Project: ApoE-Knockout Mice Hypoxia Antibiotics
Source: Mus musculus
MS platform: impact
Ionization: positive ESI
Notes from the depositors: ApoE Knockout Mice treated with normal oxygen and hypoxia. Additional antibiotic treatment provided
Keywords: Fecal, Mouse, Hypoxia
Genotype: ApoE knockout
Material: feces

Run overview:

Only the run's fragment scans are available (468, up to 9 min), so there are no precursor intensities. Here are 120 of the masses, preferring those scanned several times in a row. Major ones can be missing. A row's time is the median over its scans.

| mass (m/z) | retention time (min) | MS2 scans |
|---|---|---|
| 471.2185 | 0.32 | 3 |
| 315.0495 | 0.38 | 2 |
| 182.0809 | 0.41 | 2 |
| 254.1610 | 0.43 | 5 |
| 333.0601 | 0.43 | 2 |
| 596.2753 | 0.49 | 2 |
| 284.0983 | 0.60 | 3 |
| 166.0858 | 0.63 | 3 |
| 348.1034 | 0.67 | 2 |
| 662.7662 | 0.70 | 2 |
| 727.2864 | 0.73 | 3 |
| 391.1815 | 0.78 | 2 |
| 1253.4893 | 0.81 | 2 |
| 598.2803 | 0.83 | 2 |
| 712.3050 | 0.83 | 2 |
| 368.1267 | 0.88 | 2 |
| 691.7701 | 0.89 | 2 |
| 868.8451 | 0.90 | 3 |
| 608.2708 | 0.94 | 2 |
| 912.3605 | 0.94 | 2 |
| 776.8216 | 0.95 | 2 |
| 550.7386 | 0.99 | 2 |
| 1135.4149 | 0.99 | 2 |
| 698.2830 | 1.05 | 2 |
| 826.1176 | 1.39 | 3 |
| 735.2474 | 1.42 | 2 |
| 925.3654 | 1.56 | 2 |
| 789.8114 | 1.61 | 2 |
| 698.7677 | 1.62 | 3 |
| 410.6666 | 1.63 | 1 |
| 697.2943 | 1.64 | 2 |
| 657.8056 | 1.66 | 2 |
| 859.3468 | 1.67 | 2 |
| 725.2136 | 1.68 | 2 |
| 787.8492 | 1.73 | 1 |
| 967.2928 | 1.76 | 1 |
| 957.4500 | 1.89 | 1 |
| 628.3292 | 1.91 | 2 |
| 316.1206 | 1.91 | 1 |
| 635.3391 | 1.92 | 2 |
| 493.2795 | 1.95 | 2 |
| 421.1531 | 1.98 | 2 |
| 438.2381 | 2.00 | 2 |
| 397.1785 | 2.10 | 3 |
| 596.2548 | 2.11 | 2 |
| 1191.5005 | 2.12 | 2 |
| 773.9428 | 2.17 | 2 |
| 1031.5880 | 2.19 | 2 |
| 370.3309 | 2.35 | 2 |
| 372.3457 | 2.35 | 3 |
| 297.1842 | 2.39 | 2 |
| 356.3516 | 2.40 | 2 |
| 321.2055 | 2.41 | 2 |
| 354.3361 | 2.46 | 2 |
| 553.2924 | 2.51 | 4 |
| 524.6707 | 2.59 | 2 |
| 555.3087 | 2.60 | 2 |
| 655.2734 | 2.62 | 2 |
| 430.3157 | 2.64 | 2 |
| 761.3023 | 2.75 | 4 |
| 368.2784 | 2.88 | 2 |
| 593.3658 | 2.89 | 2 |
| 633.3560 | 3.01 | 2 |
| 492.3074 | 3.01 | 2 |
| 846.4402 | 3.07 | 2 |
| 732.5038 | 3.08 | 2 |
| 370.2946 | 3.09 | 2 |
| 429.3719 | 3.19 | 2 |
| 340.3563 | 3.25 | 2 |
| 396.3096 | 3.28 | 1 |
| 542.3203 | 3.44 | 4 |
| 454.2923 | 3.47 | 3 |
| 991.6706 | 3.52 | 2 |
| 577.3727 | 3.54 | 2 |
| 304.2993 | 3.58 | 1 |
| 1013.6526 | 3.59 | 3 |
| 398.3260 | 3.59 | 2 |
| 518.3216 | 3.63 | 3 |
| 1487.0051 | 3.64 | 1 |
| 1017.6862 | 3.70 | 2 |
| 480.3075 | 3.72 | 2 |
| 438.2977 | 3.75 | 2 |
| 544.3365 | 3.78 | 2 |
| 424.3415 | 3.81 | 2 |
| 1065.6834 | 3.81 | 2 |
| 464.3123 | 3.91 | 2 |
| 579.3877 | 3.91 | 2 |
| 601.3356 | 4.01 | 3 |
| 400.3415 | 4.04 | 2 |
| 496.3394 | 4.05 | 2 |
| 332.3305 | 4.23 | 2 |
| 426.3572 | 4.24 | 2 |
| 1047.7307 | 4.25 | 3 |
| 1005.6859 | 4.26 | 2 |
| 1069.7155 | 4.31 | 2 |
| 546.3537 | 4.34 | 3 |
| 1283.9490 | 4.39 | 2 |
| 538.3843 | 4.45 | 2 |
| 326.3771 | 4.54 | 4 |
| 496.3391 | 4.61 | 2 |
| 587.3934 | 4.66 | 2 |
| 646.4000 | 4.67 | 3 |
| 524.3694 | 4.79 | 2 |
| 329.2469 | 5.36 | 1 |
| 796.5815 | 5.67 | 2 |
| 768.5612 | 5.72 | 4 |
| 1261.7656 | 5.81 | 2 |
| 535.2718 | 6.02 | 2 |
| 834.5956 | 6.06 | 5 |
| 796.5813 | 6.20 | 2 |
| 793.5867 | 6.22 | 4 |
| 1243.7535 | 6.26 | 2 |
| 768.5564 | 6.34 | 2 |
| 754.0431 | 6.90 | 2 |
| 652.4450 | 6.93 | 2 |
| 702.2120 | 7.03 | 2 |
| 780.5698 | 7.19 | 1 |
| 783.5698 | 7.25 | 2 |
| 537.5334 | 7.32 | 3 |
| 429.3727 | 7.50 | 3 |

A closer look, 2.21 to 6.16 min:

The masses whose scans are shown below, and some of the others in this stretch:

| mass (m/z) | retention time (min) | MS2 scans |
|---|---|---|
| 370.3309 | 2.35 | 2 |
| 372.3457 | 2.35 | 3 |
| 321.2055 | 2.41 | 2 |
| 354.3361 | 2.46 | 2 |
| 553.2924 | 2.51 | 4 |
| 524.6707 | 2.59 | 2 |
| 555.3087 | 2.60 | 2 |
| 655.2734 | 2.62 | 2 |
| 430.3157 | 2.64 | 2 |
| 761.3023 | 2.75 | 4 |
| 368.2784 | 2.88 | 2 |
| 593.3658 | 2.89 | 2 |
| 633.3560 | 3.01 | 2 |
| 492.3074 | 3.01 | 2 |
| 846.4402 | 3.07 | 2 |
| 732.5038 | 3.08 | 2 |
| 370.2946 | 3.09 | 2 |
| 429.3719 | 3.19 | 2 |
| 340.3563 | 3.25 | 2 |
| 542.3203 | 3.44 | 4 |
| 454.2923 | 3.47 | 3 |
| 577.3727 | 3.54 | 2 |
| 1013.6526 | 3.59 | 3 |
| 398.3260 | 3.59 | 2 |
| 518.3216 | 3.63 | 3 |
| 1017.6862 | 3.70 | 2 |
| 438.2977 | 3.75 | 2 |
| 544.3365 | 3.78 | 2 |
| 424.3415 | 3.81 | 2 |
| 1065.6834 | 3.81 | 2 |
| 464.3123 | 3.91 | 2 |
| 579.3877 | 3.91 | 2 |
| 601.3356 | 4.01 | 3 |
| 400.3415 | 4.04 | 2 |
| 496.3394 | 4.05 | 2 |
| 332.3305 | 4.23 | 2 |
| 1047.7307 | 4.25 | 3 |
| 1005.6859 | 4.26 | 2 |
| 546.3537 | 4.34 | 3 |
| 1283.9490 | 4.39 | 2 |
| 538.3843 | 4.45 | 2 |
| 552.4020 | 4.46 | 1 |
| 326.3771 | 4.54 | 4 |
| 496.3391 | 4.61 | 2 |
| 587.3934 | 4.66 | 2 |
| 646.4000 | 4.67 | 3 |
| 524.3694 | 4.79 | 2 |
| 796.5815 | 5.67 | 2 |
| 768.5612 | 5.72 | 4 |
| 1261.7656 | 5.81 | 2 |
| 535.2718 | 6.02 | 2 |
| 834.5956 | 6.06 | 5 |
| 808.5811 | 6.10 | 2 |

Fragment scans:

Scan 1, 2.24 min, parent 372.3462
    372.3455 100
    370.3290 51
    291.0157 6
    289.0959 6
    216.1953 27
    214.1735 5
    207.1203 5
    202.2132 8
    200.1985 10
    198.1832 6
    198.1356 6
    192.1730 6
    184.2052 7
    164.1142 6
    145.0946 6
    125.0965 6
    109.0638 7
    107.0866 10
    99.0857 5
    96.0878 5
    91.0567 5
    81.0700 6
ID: Best ion formula, uncertain: C22H46NO3+.

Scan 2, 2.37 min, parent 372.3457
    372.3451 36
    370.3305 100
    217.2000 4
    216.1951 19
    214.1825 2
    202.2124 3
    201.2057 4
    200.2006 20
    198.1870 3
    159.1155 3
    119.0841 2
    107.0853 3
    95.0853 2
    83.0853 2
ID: Likely formula C22H46NO3 ([M]+, ion C22H46NO3+).

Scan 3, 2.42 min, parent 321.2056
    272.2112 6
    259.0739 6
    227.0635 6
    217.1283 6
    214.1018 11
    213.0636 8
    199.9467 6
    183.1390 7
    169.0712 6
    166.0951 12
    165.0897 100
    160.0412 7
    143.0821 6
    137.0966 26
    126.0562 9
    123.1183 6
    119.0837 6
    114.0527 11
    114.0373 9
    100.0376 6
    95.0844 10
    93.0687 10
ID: [M+H]+ of C19H28O4, probably 5'-Carboxy-alpha-chromanol, Cc1c(C)c2c(c(C)c1O)CCC(C)(CCCC(C)C(=O)O)O2. Estimated probability 0.78.
Ranked candidates for C19H28O4 [M+H]+:
- 0.78 5'-Carboxy-alpha-chromanol, Cc1c(C)c2c(c(C)c1O)CCC(C)(CCCC(C)C(=O)O)O2
- 0.08 Cc1c(C)c2c(c(C)c1O)CCC(C)(CCC(=O)OC(C)C)O2
- 0.03 CCCCCCC1(C(=O)O)CCc2c(C)c(O)c(C)c(C)c2O1
- 0.11 something else
Annotated peaks:
- 93.0687 = C7H9+
- 95.0844 = C7H11+
- 137.0966 = C9H13O+
- 165.0897 = C10H13O2+

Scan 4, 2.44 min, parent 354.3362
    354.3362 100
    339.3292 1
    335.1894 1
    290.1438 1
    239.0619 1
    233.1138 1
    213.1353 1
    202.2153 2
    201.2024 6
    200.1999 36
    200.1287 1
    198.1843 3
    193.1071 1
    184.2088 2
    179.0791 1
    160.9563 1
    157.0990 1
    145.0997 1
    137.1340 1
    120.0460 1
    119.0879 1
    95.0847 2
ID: Likely formula C22H43NO2 ([M+H]+, ion C22H44NO2+). A better scan would help confirm this. Estimated probability 0.79.
Annotated peaks:
- 95.0847 = C7H11+
- 198.1843 = C12H24NO+
- 200.1999 = C12H26NO+
- 202.2153 = C12H28NO+
- 354.3362 = precursor

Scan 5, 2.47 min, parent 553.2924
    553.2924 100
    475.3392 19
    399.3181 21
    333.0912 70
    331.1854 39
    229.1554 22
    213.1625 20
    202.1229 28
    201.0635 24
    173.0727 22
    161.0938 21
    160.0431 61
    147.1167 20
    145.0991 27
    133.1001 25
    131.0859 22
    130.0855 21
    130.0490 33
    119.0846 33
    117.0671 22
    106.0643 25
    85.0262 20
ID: By mass alone: 147.1167 C11H15+, 133.1001 C10H13+, 131.0859 C10H11+, 130.0490 C5H8NO3+, 119.0846 C9H11+, 106.0643 C7H8N+.

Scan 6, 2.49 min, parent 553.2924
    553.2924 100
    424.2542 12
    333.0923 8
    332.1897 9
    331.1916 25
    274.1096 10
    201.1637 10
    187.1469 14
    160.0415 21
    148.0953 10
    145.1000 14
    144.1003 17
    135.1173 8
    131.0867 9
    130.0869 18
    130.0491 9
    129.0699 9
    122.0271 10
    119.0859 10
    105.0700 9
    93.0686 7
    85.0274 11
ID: By mass alone: 148.0953 C6H14NO3+, 145.1000 C11H13+, 135.1173 C10H15+, 130.0491 C5H8NO3+, 129.0699 C10H9+, 119.0859 C9H11+, 105.0700 C8H9+, 85.0274 C4H5O2+.

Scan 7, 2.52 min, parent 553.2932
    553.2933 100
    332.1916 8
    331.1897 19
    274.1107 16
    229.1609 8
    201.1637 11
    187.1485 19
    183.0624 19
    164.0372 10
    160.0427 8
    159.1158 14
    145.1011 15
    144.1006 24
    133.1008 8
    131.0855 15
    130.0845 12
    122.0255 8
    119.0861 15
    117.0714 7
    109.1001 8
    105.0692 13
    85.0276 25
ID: By mass alone: 159.1158 C12H15+, 145.1011 C11H13+, 133.1008 C10H13+, 131.0855 C10H11+, 119.0861 C9H11+, 109.1001 C8H13+, 105.0692 C8H9+, 85.0276 C4H5O2+.

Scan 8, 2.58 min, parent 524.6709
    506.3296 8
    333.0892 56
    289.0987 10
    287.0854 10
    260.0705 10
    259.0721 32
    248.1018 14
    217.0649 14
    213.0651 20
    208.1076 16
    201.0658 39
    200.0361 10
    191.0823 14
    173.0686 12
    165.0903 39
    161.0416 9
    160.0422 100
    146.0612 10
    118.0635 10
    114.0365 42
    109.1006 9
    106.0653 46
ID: By mass alone: 109.1006 C8H13+, 106.0653 C7H8N+.

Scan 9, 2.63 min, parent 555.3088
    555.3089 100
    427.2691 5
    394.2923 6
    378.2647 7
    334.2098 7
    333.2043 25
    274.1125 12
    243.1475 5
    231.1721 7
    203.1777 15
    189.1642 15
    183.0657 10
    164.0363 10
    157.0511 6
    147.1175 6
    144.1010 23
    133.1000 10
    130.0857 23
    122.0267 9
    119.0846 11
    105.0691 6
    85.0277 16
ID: Best ion formula, uncertain: C28H47N2O7S+. A better scan would help confirm this. Estimated probability 0.77.
Annotated peaks:
- 85.0277 = C4H5O2+
- 105.0691 = C8H9+
- 119.0846 = C9H11+
- 122.0267 = C3H8NO2S+
- 130.0857 = C6H12NO2+
- 133.1000 = C10H13+
- 144.1010 = C7H14NO2+
- 157.0511 = C10H7NO+•
- 183.0657 = C9H11O4+
- 189.1642 = C14H21+
- 203.1777 = C15H23+
- 231.1721 = C16H23O+
- 243.1475 = C15H19N2O+
- 274.1125 = C15H18N2OS+•
- 333.2043 = C20H29O4+
- 394.2923 = C23H40NO4+
- 555.3089 = precursor

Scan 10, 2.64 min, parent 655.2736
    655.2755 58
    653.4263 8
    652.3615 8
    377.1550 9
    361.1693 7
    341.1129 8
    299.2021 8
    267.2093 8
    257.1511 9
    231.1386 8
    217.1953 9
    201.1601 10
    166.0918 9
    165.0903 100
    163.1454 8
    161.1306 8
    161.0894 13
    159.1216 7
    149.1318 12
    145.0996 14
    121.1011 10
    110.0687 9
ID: Best ion formula, uncertain: C36H39N4O8+. Estimated probability 0.54.
Ranked candidates for C36H38N4O8 [M+H]+:
- 0.06 COC(=O)c1coc(-c2nc3oc2C24c5ccccc5NC2Oc2ccc(cc24)CC(CC(=O)C(O)C(C)C)C(=O)NC3C(C)(C)C)n1
- 0.04 COc1ccc(CCNC(=O)c2c3nc4c(C(=O)NCCc5ccc(OC)c(OC)c5)ccc(C)c4oc-3c(C)c(=O)c2N)cc1OC
- 0.90 something else
Annotated peaks:
- 121.1011 = C9H13+
- 149.1318 = C11H17+
- 165.0903 = C10H13O2+
- 201.1601 = C10H21N2O2+
- 217.1953 = C16H25+
- 231.1386 = C15H19O2+
- 267.2093 = C20H27+
- 341.1129 = C18H17N2O5+
- 655.2755 = precursor

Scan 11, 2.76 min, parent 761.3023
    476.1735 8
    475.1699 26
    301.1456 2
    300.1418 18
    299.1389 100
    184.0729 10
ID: [M+H]+ of C39H44N4O12; a weak lead is Bilirubin glucuronide, C=CC1=C(C)C(=Cc2[nH]c(Cc3[nH]c(C=C4NC(=O)C(C)=C4C=C)c(C)c3CCC(=O)O)c(CCC(=O)OC3OC(C(=O)O)C(O)C(O)C3O)c2C)NC1=O or something close to it. Estimated probability 0.53. Likely class: Tetrapyrroles and derivatives.
Ranked candidates for C39H44N4O12 [M+H]+:
- 0.23 Bilirubin glucuronide, C=CC1=C(C)C(=Cc2[nH]c(Cc3[nH]c(C=C4NC(=O)C(C)=C4C=C)c(C)c3CCC(=O)O)c(CCC(=O)OC3OC(C(=O)O)C(O)C(O)C3O)c2C)NC1=O
- 0.21 mono(glucosyluronic acid)bilirubin, C=CC1=C(C)C(=Cc2[nH]c(Cc3[nH]c(C=C4NC(=O)C(C)=C4C=C)c(C)c3CCC(=O)OC3OC(C(=O)O)C(O)C(O)C3O)c(CCC(=O)O)c2C)NC1=O
- 0.03 C=CC1=C(C)C(=Cc2[nH]c(Cc3[nH]c(C=C4NC(=O)C(C)=C4C=C)c(C)c3CCC(=O)O)c(CCC(=O)OC3C(O)C(O)OC(C(=O)O)C3O)c2C)NC1=O
- 0.03 C=CC1=C(C)C(=Cc2[nH]c(Cc3[nH]c(C=C4NC(=O)C(C)=C4C=C)c(C)c3CCC(=O)O)c(CCC(=O)OC3C(O)OC(C(=O)O)C(O)C3O)c2C)NC1=O
- 0.50 something else
Annotated peaks:
- 299.1389 = C17H19N2O3+
- 475.1699 = C23H27N2O9+

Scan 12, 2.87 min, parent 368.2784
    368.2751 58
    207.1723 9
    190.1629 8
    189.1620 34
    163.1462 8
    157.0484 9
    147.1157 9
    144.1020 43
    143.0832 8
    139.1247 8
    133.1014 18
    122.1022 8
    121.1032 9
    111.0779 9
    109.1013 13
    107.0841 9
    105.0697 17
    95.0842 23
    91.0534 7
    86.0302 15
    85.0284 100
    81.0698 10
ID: Ranked ion formulas (unconfirmed): C21H38NO4+ 0.76. Under C21H38NO4+: peaks explained: 189.1620 C14H21+, 157.0484 C7H9O4+, 147.1157 C11H15+, 133.1014 C10H13+, 109.1013 C8H13+, 107.0841 C8H11+, 105.0697 C8H9+, 95.0842 C7H11+, 91.0534 C7H7+, 85.0284 C4H5O2+, 81.0698 C6H9+.

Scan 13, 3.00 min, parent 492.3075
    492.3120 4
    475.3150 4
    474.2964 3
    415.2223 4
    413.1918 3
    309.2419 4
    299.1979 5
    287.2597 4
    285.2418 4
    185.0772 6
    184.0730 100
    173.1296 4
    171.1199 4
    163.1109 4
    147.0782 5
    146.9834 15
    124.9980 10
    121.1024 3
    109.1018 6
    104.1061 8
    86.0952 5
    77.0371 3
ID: Likely the lipid LPC 16:2 (C24H46NO7P, [M+H]+). Estimated probability 0.82.
Annotated peaks:
- 86.0952 = C5H12N+
- 104.1061 = C5H14NO+
- 109.1018 = C8H13+
- 146.9834 = C4H4O4P+
- 163.1109 = C11H15O+
- 184.0730 = C5H15NO4P+
- 285.2418 = C17H33O3+
- 299.1979 = C13H32O5P+
- 492.3120 = precursor

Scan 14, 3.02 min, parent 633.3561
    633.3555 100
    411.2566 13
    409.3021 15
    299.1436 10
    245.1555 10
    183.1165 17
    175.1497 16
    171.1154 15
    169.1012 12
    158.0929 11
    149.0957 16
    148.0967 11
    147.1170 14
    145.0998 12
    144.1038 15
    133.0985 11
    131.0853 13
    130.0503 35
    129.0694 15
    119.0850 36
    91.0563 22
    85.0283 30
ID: By mass alone: 169.1012 C13H13+, 148.0967 C6H14NO3+, 147.1170 C11H15+, 131.0853 C10H11+, 130.0503 C5H8NO3+, 129.0694 C10H9+, 119.0850 C9H11+, 85.0283 C4H5O2+.

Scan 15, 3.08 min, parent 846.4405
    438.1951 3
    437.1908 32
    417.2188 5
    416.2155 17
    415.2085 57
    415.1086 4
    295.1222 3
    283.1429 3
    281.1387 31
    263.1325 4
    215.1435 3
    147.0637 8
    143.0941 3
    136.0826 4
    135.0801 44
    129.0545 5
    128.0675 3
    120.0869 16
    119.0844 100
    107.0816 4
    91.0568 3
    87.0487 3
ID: Best ion formula, uncertain: C48H64NO12+. Another ion of the same compound would help confirm this. Estimated probability 0.71.
Annotated peaks:
- 119.0844 = C9H11+
- 129.0545 = C6H9O3+
- 135.0801 = C9H11O+
- 147.0637 = C6H11O4+
- 281.1387 = C15H21O5+
- 415.2085 = C24H31O6+
- 416.2155 = C24H32O6+•
- 437.1908 = C33H25O+

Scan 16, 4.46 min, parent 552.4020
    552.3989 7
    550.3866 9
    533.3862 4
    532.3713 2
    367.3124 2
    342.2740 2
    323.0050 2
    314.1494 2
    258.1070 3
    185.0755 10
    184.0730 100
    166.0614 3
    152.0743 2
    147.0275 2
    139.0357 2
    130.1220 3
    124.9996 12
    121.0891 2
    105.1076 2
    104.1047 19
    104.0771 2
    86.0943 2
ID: Likely formula C28H58NO7P ([M+H]+, ion C28H59NO7P+). Estimated probability 0.91.
Annotated peaks:
- 124.9996 = C2H6O4P+
- 184.0730 = C5H15NO4P+
- 552.3989 = precursor

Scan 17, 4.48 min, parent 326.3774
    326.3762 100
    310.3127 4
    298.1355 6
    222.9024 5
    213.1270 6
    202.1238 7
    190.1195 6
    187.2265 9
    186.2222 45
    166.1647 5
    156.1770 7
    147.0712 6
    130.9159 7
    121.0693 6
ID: [M]+ of C22H48N; a weak lead is Didecyl-dimethylammonium, CCCCCCCCCC[N+](C)(C)CCCCCCCCCC or something close to it.

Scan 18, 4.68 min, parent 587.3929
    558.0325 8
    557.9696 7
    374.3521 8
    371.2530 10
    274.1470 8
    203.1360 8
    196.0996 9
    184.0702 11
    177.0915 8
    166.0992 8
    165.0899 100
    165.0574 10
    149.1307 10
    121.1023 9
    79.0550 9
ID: Best ion formula, uncertain: C35H55O7+. A better scan would help confirm this. Estimated probability 0.83.
Annotated peaks:
- 165.0899 = C10H13O2+
- 177.0915 = C11H13O2+

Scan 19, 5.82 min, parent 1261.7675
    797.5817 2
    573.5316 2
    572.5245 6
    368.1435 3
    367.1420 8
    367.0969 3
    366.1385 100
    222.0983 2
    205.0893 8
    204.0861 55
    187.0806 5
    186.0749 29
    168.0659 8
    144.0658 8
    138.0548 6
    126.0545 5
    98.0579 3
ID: By mass alone: 168.0659 C8H10NO3+, 144.0658 C6H10NO3+, 138.0548 C7H8NO2+.

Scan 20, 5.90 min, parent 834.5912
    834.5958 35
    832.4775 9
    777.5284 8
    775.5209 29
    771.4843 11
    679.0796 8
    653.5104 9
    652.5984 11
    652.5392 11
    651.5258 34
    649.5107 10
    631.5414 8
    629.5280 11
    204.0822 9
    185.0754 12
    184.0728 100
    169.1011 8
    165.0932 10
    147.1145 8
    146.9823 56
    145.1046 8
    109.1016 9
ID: Tentatively the lipid PC 40:7 (C48H82NO8P, [M+H]+). What was isolated is the M+2 isotope of that ion. Estimated probability 0.54.

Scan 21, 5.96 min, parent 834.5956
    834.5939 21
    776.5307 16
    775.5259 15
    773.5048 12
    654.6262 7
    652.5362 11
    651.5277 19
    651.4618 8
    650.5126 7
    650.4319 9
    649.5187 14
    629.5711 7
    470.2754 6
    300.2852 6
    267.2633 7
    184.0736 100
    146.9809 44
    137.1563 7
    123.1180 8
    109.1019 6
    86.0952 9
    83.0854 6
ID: Likely formula C48H84NO8P ([M+H]+, ion C48H85NO8P+). Estimated probability 0.76.
Annotated peaks:
- 83.0854 = C6H11+
- 86.0952 = C5H12N+
- 184.0736 = C5H15NO4P+
- 775.5259 = C45H76O8P+ (C3H9N lost)
- 776.5307 = C45H77O8P+•
- 834.5939 = precursor

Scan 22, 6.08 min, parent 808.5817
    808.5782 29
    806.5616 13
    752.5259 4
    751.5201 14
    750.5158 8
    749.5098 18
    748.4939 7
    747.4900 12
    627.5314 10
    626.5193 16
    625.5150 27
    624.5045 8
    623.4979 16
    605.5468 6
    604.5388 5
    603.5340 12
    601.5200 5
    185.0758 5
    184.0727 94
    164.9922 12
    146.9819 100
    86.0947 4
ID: Ion formula C44H84NNaO8P+; adduct and structure open. A better scan would help confirm this. Estimated probability 0.95.
Annotated peaks:
- 146.9819 = C2H5NaO4P+
- 164.9922 = C2H7NaO5P+
- 624.5045 = C35H72NNaO4P+
- 626.5193 = C35H74NNaO4P+
- 749.5098 = C41H75NaO8P+ (C3H9N lost)
- 751.5201 = C41H77NaO8P+ (C3H7N lost)
- 808.5782 = precursor

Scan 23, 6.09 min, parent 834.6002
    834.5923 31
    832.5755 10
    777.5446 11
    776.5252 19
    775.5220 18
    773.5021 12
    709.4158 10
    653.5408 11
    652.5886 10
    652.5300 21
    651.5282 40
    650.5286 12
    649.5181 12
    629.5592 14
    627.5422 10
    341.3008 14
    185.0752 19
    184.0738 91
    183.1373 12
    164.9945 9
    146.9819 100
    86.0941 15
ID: Ion formula C48H85NO8P+; adduct and structure open. Estimated probability 0.97. Likely class: Glycerophospholipids. A better scan would help confirm this.
Annotated peaks:
- 164.9945 = C4H6O5P+
- 183.1373 = C11H19O2+
- 184.0738 = C5H15NO4P+
- 629.5592 = C38H78O4P+
- 652.5300 = C42H70NO4+
- 775.5220 = C45H76O8P+ (C3H9N lost)
- 834.5923 = precursor

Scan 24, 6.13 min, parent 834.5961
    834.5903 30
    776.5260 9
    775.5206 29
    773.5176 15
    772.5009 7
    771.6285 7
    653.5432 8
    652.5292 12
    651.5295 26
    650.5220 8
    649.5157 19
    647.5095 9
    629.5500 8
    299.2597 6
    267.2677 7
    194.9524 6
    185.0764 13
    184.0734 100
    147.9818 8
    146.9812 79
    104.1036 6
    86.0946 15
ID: Likely formula C48H84NO8P ([M+H]+, ion C48H85NO8P+). Estimated probability 0.91. Likely class: Glycerophospholipids. A better scan would help confirm this.
Annotated peaks:
- 184.0734 = C5H15NO4P+
- 267.2677 = C18H35O+
- 629.5500 = C41H73O4+
- 775.5206 = C45H76O8P+ (C3H9N lost)
- 834.5903 = precursor

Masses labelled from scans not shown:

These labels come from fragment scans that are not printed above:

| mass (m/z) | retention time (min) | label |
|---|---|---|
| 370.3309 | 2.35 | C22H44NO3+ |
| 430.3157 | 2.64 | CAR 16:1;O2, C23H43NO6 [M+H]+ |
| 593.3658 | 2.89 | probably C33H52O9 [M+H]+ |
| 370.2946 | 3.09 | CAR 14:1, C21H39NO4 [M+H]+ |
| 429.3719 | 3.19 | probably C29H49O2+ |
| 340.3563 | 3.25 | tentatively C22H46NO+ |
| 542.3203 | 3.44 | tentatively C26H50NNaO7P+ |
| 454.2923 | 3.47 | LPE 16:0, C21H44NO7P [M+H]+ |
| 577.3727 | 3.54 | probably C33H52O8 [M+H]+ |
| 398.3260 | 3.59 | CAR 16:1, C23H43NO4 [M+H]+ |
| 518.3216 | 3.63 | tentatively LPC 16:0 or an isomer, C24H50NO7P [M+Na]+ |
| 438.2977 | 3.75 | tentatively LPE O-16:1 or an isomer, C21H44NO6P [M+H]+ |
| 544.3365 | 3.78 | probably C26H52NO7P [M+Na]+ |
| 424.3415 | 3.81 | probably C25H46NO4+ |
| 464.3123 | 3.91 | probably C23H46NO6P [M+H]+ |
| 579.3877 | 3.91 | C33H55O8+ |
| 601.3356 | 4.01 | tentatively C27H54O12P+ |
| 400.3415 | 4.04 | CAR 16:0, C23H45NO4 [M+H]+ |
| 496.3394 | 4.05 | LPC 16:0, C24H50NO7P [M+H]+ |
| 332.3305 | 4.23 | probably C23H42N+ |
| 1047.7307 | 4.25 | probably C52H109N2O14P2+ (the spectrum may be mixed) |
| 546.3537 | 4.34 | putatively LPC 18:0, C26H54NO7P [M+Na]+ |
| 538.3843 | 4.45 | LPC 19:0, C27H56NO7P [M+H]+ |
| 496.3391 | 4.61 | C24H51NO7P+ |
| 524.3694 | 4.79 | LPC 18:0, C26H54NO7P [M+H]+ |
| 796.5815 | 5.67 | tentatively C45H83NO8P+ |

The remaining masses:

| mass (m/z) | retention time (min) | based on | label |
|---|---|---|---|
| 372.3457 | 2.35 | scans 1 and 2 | probably C22H46NO3 [M]+ |
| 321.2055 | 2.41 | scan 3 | likely 5'-Carboxy-alpha-chromanol, C19H28O4 [M+H]+ |
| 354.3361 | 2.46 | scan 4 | probably C22H43NO2 [M+H]+ |
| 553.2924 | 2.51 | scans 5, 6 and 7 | unlabelled |
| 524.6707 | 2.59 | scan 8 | unlabelled |
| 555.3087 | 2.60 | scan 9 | tentatively C28H47N2O7S+ |
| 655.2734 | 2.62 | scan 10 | tentatively C36H39N4O8+ |
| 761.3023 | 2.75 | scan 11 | tentatively Bilirubin glucuronide or an isomer, C39H44N4O12 [M+H]+ |
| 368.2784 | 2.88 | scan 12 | unlabelled |
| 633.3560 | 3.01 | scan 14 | unlabelled |
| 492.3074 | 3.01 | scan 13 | likely LPC 16:2, C24H46NO7P [M+H]+ |
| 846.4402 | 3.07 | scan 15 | tentatively C48H64NO12+ |
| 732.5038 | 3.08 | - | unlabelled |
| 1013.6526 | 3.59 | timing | probably [2M+Na]+ of the molecule that gives 518.3216 (tentatively LPC 16:0 or an isomer) |
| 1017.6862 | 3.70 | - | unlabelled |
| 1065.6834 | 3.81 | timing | probably [2M+Na]+ of the molecule that gives 544.3365 (C26H52NO7P) |
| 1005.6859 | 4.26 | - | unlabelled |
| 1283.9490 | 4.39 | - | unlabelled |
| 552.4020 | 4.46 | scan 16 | probably C28H58NO7P [M+H]+ |
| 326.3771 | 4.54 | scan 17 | tentatively Didecyl-dimethylammonium or an isomer, C22H48N [M]+, usually a lab contaminant |
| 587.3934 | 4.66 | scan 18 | tentatively C35H55O7+ |
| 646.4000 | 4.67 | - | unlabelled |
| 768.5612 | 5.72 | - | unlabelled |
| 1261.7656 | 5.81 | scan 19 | unlabelled |
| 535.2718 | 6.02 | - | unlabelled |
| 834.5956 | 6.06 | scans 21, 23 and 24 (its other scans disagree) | probably C48H84NO8P [M+H]+ |
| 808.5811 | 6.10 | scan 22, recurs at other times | probably C44H84NNaO8P+ (perhaps background, or a peak's tail) |

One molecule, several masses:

- At 3.63 min, 2 masses probably come from one molecule, tentatively LPC 16:0 or an isomer (C24H50NO7P): 518.3216 [M+Na]+ and 1013.6526 [2M+Na]+.
- At 3.78 min, 2 masses probably come from one molecule, C26H52NO7P: 544.3365 [M+Na]+ and 1065.6834 [2M+Na]+.